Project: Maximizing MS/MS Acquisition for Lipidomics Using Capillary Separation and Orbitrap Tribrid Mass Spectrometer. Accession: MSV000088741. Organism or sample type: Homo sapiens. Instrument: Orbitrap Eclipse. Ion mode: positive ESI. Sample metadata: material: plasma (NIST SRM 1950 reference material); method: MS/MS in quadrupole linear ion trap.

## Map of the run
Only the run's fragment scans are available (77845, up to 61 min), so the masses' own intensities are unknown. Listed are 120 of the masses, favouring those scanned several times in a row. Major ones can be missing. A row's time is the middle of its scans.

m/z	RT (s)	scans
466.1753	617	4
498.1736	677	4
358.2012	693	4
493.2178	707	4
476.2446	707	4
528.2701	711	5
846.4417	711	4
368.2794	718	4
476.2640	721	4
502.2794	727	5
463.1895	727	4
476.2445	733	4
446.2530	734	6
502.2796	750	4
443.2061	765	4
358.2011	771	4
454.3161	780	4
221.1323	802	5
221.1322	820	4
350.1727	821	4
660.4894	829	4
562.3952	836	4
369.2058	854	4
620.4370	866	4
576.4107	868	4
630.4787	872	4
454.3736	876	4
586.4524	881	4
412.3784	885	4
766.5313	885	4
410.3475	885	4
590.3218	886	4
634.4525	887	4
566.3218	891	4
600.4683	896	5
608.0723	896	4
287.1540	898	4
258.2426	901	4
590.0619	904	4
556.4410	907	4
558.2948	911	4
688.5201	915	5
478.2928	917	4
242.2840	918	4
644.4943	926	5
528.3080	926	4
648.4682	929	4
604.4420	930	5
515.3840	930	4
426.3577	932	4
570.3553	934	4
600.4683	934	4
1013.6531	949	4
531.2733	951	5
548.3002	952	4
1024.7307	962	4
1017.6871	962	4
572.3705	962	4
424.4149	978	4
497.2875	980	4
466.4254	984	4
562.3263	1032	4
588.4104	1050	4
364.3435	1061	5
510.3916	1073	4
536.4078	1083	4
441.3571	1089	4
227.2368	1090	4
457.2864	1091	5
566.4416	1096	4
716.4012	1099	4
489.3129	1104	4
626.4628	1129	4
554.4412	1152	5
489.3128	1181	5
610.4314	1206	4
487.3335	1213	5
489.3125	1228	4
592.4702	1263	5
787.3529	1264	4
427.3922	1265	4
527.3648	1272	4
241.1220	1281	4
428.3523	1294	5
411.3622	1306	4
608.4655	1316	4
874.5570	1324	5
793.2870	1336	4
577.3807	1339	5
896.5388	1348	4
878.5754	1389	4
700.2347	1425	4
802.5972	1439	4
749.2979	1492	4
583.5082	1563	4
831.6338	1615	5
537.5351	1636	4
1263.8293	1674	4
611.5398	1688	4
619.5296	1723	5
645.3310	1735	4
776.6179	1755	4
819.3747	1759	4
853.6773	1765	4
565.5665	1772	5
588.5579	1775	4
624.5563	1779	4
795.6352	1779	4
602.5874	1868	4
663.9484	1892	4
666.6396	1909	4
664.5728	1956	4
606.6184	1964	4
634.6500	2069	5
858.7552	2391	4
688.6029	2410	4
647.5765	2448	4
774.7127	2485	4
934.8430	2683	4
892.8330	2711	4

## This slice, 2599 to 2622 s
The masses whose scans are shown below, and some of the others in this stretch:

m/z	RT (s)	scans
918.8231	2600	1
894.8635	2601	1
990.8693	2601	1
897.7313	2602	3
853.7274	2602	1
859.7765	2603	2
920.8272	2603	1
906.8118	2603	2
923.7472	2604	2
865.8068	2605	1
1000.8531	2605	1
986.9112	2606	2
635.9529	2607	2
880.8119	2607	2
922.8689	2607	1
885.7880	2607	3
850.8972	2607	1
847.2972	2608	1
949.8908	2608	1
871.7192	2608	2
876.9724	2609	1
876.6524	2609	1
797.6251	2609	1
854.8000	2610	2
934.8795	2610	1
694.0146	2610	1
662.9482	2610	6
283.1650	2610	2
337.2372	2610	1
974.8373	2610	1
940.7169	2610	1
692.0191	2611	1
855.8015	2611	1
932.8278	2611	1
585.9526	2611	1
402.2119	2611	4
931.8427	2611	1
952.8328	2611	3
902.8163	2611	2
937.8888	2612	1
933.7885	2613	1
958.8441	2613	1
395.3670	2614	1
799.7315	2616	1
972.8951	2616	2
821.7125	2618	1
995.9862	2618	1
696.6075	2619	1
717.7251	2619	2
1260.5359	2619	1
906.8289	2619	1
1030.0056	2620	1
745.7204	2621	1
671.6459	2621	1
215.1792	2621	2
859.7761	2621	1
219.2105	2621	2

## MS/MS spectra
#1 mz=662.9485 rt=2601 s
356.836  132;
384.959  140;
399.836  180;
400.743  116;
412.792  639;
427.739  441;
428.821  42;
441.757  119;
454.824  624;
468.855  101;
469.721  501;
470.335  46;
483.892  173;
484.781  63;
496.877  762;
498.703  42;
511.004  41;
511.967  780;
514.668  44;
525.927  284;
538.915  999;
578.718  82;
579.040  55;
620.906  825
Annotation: Likely inorganic or metal-containing ion. Estimated probability 0.65.

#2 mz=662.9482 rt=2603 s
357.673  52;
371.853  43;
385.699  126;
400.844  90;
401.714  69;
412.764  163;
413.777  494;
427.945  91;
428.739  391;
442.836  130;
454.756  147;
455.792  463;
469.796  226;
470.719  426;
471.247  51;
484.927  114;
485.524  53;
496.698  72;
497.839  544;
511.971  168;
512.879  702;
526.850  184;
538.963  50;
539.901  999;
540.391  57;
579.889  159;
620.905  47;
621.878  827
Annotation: Likely inorganic or metal-containing ion. Estimated probability 0.65.

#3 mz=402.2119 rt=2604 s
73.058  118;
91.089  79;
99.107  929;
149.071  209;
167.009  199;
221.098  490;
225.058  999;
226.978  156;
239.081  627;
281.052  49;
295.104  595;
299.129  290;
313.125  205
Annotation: Likely siloxane background ion. A better scan would help confirm this. Estimated probability 0.93.

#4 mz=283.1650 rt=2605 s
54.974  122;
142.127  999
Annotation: Tentative composition C14H23N2O4+. A better scan would help confirm this. Some main peaks are unassigned, so the spectrum may be mixed.

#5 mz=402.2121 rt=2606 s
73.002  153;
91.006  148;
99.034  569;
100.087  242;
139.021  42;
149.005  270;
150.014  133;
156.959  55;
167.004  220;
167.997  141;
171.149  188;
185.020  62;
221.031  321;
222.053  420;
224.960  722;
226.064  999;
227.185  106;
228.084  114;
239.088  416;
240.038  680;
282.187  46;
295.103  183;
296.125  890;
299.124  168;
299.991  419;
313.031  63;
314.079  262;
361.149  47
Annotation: Likely siloxane background ion. A better scan would help confirm this. Estimated probability 0.93.

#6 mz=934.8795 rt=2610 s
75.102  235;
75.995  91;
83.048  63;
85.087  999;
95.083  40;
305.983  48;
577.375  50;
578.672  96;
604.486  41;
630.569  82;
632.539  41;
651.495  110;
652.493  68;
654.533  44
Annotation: Tentative composition C59H116NO6+.

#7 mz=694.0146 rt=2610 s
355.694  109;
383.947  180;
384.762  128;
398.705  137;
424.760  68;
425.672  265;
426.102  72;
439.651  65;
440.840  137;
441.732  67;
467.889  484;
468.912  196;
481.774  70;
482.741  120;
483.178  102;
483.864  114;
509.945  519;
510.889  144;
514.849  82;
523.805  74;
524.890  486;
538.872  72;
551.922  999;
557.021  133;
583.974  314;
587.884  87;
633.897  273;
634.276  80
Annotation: Likely inorganic or metal-containing ion. Estimated probability 0.65.

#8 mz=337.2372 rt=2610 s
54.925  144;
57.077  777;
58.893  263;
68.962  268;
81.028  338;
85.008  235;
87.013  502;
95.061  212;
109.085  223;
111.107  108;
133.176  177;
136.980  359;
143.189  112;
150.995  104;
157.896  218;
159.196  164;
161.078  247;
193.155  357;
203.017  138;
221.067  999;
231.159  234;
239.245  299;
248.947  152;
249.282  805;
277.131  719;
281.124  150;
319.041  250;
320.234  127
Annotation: Tentative composition C20H33O4+. Some main peaks are unassigned, so the spectrum may be mixed.

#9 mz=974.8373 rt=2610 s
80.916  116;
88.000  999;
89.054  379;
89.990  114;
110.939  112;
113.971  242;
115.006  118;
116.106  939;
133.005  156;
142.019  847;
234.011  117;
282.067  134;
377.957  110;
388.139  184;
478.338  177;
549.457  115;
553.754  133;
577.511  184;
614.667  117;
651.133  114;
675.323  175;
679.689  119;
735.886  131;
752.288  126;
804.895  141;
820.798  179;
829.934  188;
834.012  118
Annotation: Tentative composition C60H112NO8+. Some main peaks are unassigned, so the spectrum may be mixed.

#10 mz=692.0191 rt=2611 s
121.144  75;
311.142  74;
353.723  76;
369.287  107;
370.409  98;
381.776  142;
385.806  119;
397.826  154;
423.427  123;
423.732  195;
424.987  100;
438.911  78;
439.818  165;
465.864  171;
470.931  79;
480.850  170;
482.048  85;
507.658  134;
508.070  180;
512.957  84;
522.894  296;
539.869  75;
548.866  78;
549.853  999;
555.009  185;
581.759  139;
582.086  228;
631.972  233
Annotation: Likely inorganic or metal-containing ion. Estimated probability 0.65.

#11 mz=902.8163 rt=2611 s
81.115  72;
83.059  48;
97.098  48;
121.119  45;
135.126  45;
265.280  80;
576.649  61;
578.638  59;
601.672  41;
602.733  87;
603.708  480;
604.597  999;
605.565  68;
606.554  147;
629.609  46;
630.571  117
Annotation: Tentative composition C57H108NO6+.

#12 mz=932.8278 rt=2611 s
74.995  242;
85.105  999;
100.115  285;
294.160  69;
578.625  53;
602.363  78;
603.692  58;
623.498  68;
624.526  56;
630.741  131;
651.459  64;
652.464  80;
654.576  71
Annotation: Tentative composition C58H110NO7+. This ion alone may not settle the call. Some main peaks are unassigned, so the spectrum may be mixed.

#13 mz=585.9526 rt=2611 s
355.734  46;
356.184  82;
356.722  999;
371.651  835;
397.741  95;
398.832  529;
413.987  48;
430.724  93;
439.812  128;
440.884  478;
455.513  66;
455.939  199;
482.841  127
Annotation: Likely inorganic or metal-containing ion. Estimated probability 0.65.

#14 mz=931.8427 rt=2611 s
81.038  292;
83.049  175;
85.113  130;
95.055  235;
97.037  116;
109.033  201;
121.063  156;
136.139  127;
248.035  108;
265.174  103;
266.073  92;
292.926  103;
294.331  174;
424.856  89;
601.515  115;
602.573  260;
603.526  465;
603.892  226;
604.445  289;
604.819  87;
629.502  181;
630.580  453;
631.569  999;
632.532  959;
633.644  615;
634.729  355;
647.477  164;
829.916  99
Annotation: Tentative composition C58H111N2O6+. This ion alone may not settle the call.

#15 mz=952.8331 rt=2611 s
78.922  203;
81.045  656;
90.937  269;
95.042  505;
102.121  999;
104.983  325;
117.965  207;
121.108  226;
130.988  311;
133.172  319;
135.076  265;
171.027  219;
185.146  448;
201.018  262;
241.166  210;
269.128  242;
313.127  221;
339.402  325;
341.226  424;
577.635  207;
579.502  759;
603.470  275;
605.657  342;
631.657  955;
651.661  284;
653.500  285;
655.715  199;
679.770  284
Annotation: Tentative composition C61H110NO6+. Some main peaks are unassigned, so the spectrum may be mixed.

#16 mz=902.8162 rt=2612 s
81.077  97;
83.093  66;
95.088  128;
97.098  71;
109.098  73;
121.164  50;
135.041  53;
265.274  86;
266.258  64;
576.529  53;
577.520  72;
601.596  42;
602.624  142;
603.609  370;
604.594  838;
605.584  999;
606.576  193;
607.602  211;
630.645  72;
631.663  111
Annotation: Composition C57H108NO6+; not identified further.

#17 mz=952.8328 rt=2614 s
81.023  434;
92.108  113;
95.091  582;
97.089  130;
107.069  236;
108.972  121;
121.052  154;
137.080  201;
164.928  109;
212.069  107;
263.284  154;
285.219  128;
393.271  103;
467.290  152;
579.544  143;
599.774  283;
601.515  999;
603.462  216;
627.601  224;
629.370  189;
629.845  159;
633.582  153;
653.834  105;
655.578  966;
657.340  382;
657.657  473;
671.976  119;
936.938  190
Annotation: Ion C61H110NO6+, likely [M+NH4]+ of C61H106O6; structure open.

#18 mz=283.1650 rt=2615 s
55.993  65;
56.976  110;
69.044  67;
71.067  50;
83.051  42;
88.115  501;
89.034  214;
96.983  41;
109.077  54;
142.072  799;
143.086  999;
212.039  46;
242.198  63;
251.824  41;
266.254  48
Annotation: Tentative composition C14H23N2O4+. A better scan would help confirm this. Some main peaks are unassigned, so the spectrum may be mixed.

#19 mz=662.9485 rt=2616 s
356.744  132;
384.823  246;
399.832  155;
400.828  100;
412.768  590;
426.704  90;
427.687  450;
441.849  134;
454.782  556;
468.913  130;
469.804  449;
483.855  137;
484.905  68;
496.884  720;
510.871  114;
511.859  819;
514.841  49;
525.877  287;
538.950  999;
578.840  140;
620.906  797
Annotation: Likely inorganic or metal-containing ion. Estimated probability 0.65.

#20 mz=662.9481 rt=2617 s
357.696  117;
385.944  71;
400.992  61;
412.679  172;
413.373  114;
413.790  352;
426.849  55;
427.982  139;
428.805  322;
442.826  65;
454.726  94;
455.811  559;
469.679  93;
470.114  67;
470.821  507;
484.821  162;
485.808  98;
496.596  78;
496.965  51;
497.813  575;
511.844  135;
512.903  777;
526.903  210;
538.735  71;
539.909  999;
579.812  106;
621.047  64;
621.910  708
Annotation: Likely inorganic or metal-containing ion. Estimated probability 0.65.

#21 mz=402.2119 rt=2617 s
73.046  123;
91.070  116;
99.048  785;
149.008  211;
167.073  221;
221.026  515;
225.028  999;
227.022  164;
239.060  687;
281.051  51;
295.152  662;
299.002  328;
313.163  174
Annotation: Likely siloxane background ion. A better scan would help confirm this. Estimated probability 0.93.

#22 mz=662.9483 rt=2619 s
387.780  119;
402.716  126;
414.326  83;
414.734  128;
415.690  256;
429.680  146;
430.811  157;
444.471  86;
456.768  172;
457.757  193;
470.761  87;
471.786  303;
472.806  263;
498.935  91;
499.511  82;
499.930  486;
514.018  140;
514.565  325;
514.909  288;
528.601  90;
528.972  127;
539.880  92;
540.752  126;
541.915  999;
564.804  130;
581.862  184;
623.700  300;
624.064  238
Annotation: Likely inorganic or metal-containing ion. Estimated probability 0.65.

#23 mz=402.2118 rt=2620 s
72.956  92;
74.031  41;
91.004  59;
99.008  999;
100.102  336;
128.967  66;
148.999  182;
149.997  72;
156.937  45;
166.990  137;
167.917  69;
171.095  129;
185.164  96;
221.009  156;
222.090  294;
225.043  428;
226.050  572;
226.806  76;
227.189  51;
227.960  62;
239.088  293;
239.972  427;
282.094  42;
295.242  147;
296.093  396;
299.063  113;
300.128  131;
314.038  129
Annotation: Tentative composition C19H32NO8+. Some main peaks are unassigned, so the spectrum may be mixed.

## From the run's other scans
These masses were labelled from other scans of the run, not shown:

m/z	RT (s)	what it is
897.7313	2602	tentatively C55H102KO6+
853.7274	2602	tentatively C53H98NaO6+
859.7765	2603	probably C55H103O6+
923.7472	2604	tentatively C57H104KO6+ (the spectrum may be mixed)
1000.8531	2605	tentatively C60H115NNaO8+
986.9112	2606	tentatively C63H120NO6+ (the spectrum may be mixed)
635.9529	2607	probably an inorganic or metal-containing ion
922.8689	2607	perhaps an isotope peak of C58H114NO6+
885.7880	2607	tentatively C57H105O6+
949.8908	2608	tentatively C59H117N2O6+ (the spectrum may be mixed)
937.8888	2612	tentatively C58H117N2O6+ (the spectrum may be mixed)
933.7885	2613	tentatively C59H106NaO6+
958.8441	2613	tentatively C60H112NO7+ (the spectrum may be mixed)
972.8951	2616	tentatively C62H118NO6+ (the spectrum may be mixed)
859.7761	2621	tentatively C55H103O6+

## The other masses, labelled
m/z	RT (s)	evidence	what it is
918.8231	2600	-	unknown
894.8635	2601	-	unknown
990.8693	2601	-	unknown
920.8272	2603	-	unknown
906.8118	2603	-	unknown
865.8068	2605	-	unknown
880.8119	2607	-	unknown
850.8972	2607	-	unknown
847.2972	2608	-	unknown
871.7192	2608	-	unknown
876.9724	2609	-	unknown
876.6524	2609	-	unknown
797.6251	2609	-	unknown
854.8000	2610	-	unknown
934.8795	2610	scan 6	tentatively C59H116NO6+
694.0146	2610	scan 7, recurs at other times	probably an inorganic or metal-containing ion (perhaps background, or a peak's tail)
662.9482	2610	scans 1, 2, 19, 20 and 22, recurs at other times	probably an inorganic or metal-containing ion (perhaps background, or a peak's tail)
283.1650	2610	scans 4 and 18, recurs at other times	tentatively C14H23N2O4+ (the spectrum may be mixed) (perhaps background, or a peak's tail)
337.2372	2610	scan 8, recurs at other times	tentatively C20H33O4+ (the spectrum may be mixed) (perhaps background, or a peak's tail)
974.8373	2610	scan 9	tentatively C60H112NO8+ (the spectrum may be mixed)
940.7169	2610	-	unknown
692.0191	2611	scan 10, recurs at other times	probably an inorganic or metal-containing ion (perhaps background, or a peak's tail)
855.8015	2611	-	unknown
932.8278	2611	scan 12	tentatively C58H110NO7+ (the spectrum may be mixed)
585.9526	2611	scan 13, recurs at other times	probably an inorganic or metal-containing ion (perhaps background, or a peak's tail)
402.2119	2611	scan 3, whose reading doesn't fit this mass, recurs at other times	unknown (perhaps background, or a peak's tail)
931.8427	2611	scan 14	tentatively C58H111N2O6+
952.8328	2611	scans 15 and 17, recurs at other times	probably C61H106O6 [M+NH4]+ (perhaps background, or a peak's tail)
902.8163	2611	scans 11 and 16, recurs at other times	tentatively C57H108NO6+ (perhaps background, or a peak's tail)
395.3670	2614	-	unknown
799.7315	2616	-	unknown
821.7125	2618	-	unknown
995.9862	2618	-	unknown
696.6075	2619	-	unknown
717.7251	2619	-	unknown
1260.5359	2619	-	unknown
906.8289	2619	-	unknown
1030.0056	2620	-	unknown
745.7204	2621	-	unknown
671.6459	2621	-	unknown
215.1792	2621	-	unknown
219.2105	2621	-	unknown